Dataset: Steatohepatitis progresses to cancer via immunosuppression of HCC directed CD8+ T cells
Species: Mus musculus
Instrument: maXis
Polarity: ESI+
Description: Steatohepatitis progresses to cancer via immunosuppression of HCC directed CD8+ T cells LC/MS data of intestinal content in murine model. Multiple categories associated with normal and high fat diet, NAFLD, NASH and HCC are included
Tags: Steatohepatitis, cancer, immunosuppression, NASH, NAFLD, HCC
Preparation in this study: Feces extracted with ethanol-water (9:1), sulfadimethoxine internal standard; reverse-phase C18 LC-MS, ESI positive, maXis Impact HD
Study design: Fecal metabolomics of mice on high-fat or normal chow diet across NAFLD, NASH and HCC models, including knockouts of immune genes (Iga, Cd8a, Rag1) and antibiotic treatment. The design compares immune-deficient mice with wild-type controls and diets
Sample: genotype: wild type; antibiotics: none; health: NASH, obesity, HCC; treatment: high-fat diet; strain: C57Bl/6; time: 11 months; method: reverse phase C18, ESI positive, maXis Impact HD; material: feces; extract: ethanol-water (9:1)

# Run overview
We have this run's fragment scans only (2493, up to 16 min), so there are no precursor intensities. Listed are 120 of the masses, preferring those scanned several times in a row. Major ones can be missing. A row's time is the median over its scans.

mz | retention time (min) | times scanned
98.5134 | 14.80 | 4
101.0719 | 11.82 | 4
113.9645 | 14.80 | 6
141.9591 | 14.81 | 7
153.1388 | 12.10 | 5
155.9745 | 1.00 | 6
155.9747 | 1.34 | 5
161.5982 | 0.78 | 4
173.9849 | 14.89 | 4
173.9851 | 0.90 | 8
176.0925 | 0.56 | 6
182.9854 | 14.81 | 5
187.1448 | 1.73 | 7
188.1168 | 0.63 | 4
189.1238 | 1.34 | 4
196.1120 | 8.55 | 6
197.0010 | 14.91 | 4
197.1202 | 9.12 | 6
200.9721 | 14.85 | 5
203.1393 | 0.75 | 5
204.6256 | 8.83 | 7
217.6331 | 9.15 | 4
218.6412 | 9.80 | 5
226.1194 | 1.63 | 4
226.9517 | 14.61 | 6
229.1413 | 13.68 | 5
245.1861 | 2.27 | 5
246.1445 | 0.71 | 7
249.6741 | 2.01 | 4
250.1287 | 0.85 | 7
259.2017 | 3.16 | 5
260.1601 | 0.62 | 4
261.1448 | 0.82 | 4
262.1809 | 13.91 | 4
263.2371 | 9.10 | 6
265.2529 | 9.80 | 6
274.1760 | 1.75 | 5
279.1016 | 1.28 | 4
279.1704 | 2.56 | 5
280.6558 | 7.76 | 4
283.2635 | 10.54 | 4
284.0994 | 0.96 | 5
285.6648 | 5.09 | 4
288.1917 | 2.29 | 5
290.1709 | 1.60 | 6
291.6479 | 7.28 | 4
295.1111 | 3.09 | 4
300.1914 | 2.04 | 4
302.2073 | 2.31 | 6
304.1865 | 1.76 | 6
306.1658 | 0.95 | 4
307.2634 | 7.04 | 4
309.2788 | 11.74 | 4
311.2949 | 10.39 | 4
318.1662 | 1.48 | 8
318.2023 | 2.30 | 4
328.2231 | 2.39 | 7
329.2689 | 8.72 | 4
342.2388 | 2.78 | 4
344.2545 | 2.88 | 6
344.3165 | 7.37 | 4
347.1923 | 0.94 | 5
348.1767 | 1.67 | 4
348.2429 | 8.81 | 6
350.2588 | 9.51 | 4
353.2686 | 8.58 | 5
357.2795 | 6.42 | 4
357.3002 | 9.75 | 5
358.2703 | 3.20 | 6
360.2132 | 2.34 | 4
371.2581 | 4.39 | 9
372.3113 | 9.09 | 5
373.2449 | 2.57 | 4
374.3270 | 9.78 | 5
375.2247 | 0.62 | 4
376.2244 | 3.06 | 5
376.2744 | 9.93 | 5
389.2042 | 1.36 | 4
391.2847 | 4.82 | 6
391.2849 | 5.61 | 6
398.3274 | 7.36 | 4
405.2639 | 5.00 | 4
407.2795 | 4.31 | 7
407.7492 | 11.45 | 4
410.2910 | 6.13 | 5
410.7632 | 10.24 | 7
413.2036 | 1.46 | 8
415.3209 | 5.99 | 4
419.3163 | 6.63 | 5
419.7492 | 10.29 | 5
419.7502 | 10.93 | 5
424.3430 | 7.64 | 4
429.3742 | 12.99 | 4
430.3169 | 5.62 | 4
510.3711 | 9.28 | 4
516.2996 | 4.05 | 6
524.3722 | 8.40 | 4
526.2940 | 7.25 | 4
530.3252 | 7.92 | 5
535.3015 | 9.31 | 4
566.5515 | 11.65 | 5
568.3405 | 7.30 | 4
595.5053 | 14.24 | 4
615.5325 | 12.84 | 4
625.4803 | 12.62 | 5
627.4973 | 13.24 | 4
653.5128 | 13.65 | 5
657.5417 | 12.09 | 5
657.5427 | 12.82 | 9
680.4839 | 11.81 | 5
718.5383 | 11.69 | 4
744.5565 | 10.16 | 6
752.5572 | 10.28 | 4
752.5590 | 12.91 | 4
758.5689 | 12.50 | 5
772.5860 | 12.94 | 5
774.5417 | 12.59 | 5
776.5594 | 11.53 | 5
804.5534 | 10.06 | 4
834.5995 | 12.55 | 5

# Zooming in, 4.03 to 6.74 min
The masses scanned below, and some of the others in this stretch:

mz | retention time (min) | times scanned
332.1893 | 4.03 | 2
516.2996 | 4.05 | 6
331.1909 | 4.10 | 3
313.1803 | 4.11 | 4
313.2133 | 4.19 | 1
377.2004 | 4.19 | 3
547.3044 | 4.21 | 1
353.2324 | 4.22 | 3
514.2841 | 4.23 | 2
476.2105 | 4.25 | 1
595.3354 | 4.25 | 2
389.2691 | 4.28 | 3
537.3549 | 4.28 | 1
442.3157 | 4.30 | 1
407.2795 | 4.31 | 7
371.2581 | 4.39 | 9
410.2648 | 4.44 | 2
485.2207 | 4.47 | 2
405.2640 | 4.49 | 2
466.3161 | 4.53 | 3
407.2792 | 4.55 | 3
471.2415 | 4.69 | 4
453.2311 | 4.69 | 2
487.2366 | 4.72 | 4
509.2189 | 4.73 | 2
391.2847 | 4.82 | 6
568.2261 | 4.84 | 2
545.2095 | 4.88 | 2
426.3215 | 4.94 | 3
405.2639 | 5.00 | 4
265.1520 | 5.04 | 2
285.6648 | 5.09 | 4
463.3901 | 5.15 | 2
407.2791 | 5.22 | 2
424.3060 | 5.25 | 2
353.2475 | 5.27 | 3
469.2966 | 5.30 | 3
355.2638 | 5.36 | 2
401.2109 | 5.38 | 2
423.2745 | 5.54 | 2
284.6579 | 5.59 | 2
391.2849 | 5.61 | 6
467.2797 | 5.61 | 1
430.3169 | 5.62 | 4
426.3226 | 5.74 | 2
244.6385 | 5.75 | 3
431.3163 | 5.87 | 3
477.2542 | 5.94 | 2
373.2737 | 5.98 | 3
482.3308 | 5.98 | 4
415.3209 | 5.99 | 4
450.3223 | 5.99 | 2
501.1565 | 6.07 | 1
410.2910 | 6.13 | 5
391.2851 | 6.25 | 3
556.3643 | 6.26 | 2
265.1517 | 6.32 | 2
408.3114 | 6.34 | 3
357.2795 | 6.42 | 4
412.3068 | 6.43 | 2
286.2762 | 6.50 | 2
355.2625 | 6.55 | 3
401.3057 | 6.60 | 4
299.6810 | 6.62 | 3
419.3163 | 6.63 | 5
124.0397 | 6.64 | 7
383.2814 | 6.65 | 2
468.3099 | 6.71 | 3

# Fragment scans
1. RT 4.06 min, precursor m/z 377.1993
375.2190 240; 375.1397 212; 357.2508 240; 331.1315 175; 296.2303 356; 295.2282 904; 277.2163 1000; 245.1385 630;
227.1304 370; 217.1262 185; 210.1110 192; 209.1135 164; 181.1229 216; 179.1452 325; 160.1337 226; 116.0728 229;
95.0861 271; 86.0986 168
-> By mass alone: 160.1337 C8H18NO2+, 95.0861 C7H11+.

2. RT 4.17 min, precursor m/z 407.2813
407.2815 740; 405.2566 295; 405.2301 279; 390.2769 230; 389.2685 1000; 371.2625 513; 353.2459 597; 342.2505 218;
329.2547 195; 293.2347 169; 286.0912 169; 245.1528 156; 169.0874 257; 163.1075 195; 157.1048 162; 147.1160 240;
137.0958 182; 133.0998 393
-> Ion formula C24H39O5+; adduct and structure open. This scan alone may not settle the call.

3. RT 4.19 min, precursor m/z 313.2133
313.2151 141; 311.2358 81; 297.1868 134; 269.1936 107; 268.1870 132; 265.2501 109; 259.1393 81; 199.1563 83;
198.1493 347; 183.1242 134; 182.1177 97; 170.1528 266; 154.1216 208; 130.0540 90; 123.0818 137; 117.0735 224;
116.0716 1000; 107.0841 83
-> Likely formula C16H28N2O4 ([M+H]+, ion C16H29N2O4+). This scan alone may not settle the call.
Annotated peaks: 116.0716 C5H10NO2+ | 123.0818 C8H11O+ | 182.1177 C10H16NO2+ | 198.1493 C11H20NO2+ | 313.2151 precursor

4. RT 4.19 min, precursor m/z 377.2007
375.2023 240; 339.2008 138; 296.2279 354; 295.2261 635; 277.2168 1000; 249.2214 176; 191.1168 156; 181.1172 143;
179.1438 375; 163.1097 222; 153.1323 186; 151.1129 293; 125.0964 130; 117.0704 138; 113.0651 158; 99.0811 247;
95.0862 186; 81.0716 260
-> Tentative formulas, best first: C19H29N4O2S+, score 0.11. By mass alone: 151.1129 C10H15O+, 125.0964 C8H13O+, 117.0704 C9H9+, 99.0811 C6H11O+, 95.0862 C7H11+.

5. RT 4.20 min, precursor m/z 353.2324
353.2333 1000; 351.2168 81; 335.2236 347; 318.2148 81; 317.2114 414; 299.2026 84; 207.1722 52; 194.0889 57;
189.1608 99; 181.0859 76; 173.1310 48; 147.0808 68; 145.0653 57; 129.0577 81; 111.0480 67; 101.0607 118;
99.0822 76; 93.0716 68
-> Ion formula C20H33O5+; adduct and structure open. This scan alone may not settle the call.
Ranked candidates for C20H32O5 [M+H]+: PGI2, CCCCCC(O)C=CC1C(O)CC2OC(=CCCCC(=O)O)CC21 0.23 | Prostaglandin H2, CCCCCC(O)C=CC1C2CC(OO2)C1CC=CCCCC(=O)O 0.06 | not listed 0.71
Annotated peaks: 101.0607 C5H9O2+ | 145.0653 C10H9O+ | 147.0808 C10H11O+ | 181.0859 C10H13O3+ | 299.2026 C20H27O2+ loss of 3 H2O | 317.2114 C20H29O3+ loss of 2 H2O | 335.2236 C20H31O4+ loss of H2O | 353.2333 precursor

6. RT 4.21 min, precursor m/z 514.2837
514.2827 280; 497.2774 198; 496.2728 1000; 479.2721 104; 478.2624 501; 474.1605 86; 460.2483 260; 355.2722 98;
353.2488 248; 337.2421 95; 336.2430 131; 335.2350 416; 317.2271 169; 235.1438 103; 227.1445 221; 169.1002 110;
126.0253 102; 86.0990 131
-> Likely formula C26H43NO7S ([M+H]+, ion C26H44NO7S+). Likely class: Steroids and steroid derivatives.
Ranked candidates for C26H43NO7S [M+H]+: 7-oxo-taurodeoxycholate, CC(CCC(=O)NCCS(=O)(=O)O)C1CCC2C3C(=O)CC4CC(O)CCC4(C)C3CC(O)C12C 0.39 | CC(CCC(=O)NCCS(=O)(=O)O)C1CCC2C3C(O)CC4CC(O)CCC4(C)C3CC(=O)C12C 0.07 | CC(CCC(=O)NCCS(=O)(=O)O)C1CCC2C3C(=CC(O)C12C)C1(C)CCC(O)CC1CC3O 0.04 | not listed 0.50
Annotated peaks: 227.1445 C16H19O+ | 317.2271 C24H29+ | 353.2488 C24H33O2+ | 478.2624 C26H40NO5S+ loss of 2 H2O | 479.2721 C26H41NO5S+• | 496.2728 C26H42NO6S+ loss of H2O | 514.2827 precursor

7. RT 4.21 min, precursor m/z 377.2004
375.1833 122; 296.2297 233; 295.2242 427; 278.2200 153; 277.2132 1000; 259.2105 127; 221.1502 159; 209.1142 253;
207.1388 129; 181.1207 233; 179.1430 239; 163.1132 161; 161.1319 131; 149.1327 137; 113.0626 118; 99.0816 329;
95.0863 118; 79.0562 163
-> By mass alone: 149.1327 C11H17+, 95.0863 C7H11+.

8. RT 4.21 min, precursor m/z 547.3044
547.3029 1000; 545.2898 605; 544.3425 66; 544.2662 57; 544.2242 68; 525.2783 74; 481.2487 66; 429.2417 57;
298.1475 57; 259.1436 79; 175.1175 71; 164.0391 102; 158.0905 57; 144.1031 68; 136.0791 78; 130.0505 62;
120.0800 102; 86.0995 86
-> By mass alone: 144.1031 C7H14NO2+, 130.0505 C5H8NO3+.

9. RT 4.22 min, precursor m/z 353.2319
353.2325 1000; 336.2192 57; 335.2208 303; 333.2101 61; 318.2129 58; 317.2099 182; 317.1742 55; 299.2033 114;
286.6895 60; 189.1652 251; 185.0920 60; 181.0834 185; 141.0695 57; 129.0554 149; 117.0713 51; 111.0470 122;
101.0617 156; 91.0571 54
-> Ion formula probably C20H33O5+.

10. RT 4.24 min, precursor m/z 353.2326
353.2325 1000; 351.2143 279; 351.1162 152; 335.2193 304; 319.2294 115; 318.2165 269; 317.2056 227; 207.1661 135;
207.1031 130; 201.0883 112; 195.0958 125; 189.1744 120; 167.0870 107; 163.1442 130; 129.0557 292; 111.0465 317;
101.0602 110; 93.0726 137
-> Ion formula probably C20H33O5+.

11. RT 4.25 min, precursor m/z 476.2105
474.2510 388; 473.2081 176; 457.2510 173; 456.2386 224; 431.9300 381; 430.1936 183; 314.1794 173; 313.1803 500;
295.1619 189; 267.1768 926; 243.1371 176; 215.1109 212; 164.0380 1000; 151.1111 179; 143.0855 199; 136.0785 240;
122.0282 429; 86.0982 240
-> Ion formula probably C25H34NO6S+.

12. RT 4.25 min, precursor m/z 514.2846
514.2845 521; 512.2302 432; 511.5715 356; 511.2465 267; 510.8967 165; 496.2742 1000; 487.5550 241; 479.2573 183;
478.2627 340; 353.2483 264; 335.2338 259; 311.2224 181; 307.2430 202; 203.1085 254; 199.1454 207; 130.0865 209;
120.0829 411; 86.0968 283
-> Ion formula probably C26H44NO7S+.

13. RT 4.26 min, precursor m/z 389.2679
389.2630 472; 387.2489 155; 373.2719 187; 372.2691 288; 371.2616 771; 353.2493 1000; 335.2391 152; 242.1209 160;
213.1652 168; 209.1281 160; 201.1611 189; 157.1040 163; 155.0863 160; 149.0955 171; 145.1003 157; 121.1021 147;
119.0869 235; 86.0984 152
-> Ion formula C24H37O4+; adduct and structure open. This scan alone may not settle the call.

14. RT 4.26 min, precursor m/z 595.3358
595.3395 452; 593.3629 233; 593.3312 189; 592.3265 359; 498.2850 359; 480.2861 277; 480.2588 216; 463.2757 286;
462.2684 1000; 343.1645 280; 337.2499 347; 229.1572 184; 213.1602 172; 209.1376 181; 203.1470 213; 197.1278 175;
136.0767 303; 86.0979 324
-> By mass alone: 136.0767 C8H10NO+. Commonly read as 136.0767 (tyrosine immonium), though other structures fit.

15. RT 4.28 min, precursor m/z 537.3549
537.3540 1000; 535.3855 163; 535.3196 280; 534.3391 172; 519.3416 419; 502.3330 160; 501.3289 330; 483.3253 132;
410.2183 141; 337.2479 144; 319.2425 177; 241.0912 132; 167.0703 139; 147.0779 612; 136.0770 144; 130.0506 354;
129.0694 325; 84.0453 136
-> Ion formula C29H49N2O7+; adduct and structure open.

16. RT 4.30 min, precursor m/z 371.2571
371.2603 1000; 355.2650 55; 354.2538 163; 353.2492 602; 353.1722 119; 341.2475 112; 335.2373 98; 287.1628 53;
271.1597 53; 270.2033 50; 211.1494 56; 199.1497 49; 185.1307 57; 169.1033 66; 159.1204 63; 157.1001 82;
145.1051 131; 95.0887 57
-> Ion formula probably C24H35O3+. May be an in-source fragment.
Annotated peaks: 199.1497 C15H19+ | 211.1494 C16H19+ | 335.2373 C24H31O+ loss of 2 H2O | 341.2475 C23H33O2+ loss of CH2O | 353.2492 C24H33O2+ loss of H2O | 371.2603 precursor

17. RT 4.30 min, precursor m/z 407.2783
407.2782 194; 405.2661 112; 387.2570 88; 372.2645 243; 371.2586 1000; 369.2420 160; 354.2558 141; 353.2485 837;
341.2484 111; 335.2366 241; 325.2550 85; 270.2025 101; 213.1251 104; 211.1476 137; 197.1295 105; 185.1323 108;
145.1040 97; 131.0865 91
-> Likely formula C24H38O5 ([M+H]+, ion C24H39O5+).
Ranked candidates for C24H38O5 [M+H]+: 3-Dehydrocholic acid, CC(CCC(=O)O)C1CCC2C3C(O)CC4CC(=O)CCC4(C)C3CC(O)C12C 0.12 | not listed 0.88
Annotated peaks: 131.0865 C10H11+ | 185.1323 C14H17+ | 325.2550 C23H33O+ | 341.2484 C23H33O2+ | 353.2485 C24H33O2+ loss of 3 H2O | 354.2558 C24H34O2+• | 371.2586 C24H35O3+ loss of 2 H2O | 407.2782 precursor

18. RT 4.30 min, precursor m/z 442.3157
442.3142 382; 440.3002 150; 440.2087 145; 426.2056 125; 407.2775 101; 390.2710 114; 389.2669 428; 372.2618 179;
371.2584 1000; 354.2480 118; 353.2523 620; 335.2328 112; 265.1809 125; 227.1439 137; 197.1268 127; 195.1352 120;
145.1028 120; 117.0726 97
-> Ion formula probably C24H44NO6+.

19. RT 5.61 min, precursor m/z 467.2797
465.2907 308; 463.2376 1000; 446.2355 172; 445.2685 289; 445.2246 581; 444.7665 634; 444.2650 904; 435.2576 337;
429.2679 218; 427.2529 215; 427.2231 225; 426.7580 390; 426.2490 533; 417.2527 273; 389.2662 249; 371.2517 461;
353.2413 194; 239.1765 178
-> No annotation.

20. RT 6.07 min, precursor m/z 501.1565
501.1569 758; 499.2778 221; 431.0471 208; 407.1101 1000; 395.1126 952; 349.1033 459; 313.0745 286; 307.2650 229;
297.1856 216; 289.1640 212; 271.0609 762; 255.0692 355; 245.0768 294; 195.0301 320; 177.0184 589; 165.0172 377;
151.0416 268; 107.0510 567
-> Ion formula probably C29H25O8+. This scan alone may not settle the call.

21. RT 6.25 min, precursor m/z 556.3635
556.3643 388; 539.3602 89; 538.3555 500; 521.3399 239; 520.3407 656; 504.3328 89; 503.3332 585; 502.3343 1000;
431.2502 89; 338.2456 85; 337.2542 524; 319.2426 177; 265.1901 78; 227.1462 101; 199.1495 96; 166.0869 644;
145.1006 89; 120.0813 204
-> [M+H]+ of C33H49NO6: Phe-CA, CC(CCC(=O)NC(Cc1ccccc1)C(=O)O)C1CCC2C3C(O)CC4CC(O)CCC4(C)C3CC(O)C12C, or an isomer much like it. Likely class: Steroids and steroid derivatives.
Ranked candidates for C33H49NO6 [M+H]+: Phe-CA, CC(CCC(=O)NC(Cc1ccccc1)C(=O)O)C1CCC2C3C(O)CC4CC(O)CCC4(C)C3CC(O)C12C 0.42 | not listed 0.58
Annotated peaks: 120.0813 C8H10N+ | 166.0869 C9H12NO2+ | 199.1495 C15H19+ | 319.2426 C24H31+ | 337.2542 C24H33O+ | 502.3343 C33H44NO3+ loss of 3 H2O | 504.3328 C29H46NO6+ loss of C4H4 | 538.3555 C33H48NO5+ loss of H2O | 556.3643 precursor

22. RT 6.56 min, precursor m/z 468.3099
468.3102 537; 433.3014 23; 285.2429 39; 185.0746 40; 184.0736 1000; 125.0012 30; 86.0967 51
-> Ion formula C22H47NO7P+; adduct and structure open. Likely class: Glycerophospholipids. This scan alone may not settle the call.
Annotated peaks: 86.0967 C5H12N+ | 184.0736 C5H15NO4P+ | 468.3102 precursor

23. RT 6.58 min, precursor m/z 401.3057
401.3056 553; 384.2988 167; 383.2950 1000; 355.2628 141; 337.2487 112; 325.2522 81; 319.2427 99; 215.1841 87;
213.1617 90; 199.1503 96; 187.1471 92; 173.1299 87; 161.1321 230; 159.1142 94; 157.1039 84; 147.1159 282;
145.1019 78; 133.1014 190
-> Ion formula C26H41O3+; adduct and structure open. This scan alone may not settle the call.
Ranked candidates for C26H40O3 [M+H]+: COC(=O)C=CCC(C)C1CCC2C3CC=C4CC(O)CCC4(C)C3CCC12C 0.04 | CC(=O)C12CCCCC1CC1C3CC(C)C4(O)CC(=O)CCC4(C)C3CCC12C 0.03 | CC(CCC(=O)O)C1CCC2C3CC=C4C(C)(C)C(=O)CCC4(C)C3CCC12C 0.03 | not listed 0.90
Annotated peaks: 133.1014 C10H13+ | 145.1019 C11H13+ | 319.2427 C24H31+ | 383.2950 C26H39O2+ loss of H2O | 401.3056 precursor

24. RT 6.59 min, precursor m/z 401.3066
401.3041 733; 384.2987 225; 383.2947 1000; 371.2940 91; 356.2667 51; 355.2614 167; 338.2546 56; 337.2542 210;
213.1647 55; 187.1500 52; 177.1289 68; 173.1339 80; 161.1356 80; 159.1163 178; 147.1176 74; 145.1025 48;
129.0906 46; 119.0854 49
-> Tentative formulas, best first: C26H41O3+, score 0.75. Under C26H41O3+: assigned ions: 383.2947 C26H39O2+, 337.2542 C24H33O+, 213.1647 C16H21+, 177.1289 C12H17O+, 173.1339 C13H17+, 147.1176 C11H15+, 145.1025 C11H13+, 129.0906 C7H13O2+, 119.0854 C9H11+.

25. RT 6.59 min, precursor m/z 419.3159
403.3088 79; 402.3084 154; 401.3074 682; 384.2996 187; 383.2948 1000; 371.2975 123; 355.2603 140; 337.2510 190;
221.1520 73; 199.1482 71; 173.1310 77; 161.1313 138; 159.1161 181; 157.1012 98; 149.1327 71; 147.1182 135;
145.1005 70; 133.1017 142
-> Ion formula C26H43O4+; adduct and structure open. This scan alone may not settle the call.
Ranked candidates for C26H42O4 [M+H]+: CCC1C(=O)C2C3CCC(C(C)CCC(=O)O)C3(C)CCC2C2(C)CCC(O)CC12 0.07 | CC=C1C(O)C2C(CCC3(C)C(C(C)CCC(=O)O)CCC23)C2(C)CCC(O)CC12 0.07 | C=C(C)C1CCC2C(CCC3(C)C(C(C)CCC(=O)O)CCC23)C1(C)CCC(=O)O 0.05 | not listed 0.81
Annotated peaks: 133.1017 C10H13+ | 147.1182 C11H15+ | 149.1327 C11H17+ | 157.1012 C12H13+ | 199.1482 C15H19+ | 383.2948 C26H39O2+ loss of 2 H2O | 401.3074 C26H41O3+ loss of H2O

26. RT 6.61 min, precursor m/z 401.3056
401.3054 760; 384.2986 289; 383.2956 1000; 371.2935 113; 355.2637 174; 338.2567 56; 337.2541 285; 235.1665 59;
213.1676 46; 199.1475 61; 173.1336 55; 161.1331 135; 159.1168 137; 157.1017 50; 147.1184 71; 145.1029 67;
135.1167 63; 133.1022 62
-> Tentatively CCOC(=O)CCC(C)C1CCC2C3C(O)C(O)C4CC(O)CCC4(C)C3CCC12C or a related isomer (C26H44O5, [M+H-2H2O]+). Likely class: Steroids and steroid derivatives.
Ranked candidates for C26H44O5 [M+H-2H2O]+: CCOC(=O)CCC(C)C1CCC2C3C(O)C(O)C4CC(O)CCC4(C)C3CCC12C 0.40 | not listed 0.60
Annotated peaks: 133.1022 C10H13+ | 135.1167 C10H15+ | 157.1017 C12H13+ | 159.1168 C12H15+ | 161.1331 C12H17+ | 173.1336 C13H17+ | 337.2541 C24H33O+ | 355.2637 C24H35O2+ loss of C2H6O | 383.2956 C26H39O2+ loss of H2O | 401.3054 precursor

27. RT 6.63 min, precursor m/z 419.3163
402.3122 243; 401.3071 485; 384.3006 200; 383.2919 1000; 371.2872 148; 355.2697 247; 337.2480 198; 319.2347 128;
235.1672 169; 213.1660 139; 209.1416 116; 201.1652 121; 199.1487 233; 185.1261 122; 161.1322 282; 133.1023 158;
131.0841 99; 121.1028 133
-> Elutes with scan 26, and the two masses fit one molecule, C26H44O5, as [M+H-2H2O]+ there and [M+H-H2O]+ here. So this ion is probably C26H43O4+.

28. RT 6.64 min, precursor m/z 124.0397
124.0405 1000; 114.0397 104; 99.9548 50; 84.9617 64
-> Ion formula probably C6H6NO2+.

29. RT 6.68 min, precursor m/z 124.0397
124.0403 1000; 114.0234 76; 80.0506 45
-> Ion formula C6H6NO2+; adduct and structure open. This scan alone may not settle the call.

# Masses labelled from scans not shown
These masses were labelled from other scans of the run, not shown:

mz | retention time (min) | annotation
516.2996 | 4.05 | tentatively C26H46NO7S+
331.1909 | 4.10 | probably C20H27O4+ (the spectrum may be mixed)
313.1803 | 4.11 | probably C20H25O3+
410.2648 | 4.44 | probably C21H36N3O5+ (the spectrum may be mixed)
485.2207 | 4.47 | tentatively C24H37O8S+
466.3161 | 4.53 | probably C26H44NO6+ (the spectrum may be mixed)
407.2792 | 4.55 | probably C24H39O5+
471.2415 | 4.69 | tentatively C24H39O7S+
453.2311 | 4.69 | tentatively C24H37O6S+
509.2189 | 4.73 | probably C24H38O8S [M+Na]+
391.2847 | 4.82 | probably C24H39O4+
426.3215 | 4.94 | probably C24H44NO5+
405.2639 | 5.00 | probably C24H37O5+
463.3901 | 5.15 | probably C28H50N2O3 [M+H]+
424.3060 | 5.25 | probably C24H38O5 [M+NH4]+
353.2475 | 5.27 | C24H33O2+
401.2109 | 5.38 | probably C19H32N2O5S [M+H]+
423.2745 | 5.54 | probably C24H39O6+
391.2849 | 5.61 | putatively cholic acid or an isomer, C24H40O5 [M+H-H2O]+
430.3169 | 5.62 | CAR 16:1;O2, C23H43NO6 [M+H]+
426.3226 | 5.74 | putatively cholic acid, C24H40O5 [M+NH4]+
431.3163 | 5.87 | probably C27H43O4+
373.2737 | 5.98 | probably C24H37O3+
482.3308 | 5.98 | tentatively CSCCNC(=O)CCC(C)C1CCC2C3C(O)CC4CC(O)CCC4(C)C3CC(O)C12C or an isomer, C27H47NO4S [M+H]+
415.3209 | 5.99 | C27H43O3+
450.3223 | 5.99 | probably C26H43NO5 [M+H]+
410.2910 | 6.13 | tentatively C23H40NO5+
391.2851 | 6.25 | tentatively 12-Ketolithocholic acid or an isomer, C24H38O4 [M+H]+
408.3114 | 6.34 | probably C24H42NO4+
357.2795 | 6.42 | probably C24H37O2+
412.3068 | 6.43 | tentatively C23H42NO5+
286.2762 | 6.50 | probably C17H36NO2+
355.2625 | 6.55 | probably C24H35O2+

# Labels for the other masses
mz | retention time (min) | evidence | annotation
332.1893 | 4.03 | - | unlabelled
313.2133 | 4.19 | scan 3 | probably C16H28N2O4 [M+H]+
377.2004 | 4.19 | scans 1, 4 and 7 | unlabelled
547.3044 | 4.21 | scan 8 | unlabelled
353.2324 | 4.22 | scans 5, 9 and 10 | probably C20H33O5+
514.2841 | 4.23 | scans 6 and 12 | probably C26H43NO7S [M+H]+
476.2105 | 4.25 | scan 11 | tentatively C25H34NO6S+
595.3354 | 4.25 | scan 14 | unlabelled
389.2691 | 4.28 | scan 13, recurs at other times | probably C24H37O4+ (perhaps background, or a peak's tail)
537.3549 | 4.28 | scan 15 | probably C29H49N2O7+
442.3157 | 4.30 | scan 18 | tentatively C24H44NO6+
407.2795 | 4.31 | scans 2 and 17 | probably C24H38O5 [M+H]+
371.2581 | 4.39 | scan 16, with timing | probably [M+H-2H2O]+ of the molecule that gives 407.2795 (C24H38O5)
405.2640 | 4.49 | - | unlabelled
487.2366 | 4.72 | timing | probably [M+H]+ of the molecule that gives 509.2189 (C24H38O8S)
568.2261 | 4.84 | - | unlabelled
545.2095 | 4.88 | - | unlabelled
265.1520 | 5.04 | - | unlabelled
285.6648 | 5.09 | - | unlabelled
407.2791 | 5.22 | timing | probably [M+H]+ of the molecule that gives 424.3060 (C24H38O5)
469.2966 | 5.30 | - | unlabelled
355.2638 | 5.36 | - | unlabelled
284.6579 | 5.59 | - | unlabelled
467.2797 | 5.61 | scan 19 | unlabelled
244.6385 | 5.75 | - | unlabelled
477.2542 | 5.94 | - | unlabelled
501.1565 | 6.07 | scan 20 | tentatively C29H25O8+
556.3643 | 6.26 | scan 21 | Phe-CA or an isomer, C33H49NO6 [M+H]+
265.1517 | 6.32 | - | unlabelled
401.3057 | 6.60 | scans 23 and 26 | tentatively CCOC(=O)CCC(C)C1CCC2C3C(O)C(O)C4CC(O)CCC4(C)C3CCC12C or an isomer, C26H44O5 [M+H-2H2O]+
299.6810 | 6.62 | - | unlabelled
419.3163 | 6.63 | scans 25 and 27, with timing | probably [M+H-H2O]+ of the molecule that gives 401.3057 (C26H44O5)
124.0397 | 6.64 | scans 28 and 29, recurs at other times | tentatively C6H6NO2+ (perhaps background, or a peak's tail)
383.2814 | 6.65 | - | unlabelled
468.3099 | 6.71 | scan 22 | probably C22H47NO7P+

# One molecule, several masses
- At 4.31 min, 2 masses probably come from one molecule, C24H38O5: 407.2795 [M+H]+ and 371.2581 [M+H-2H2O]+.
- At 4.73 min, 2 masses probably come from one molecule, C24H38O8S: 509.2189 [M+Na]+ and 487.2366 [M+H]+.
- At 5.25 min, 2 masses probably come from one molecule, C24H38O5: 424.3060 [M+NH4]+ and 407.2791 [M+H]+.
- At 6.60 min, 2 masses probably come from one molecule, tentatively CCOC(=O)CCC(C)C1CCC2C3C(O)C(O)C4CC(O)CCC4(C)C3CCC12C or an isomer (C26H44O5): 401.3057 [M+H-2H2O]+ and 419.3163 [M+H-H2O]+.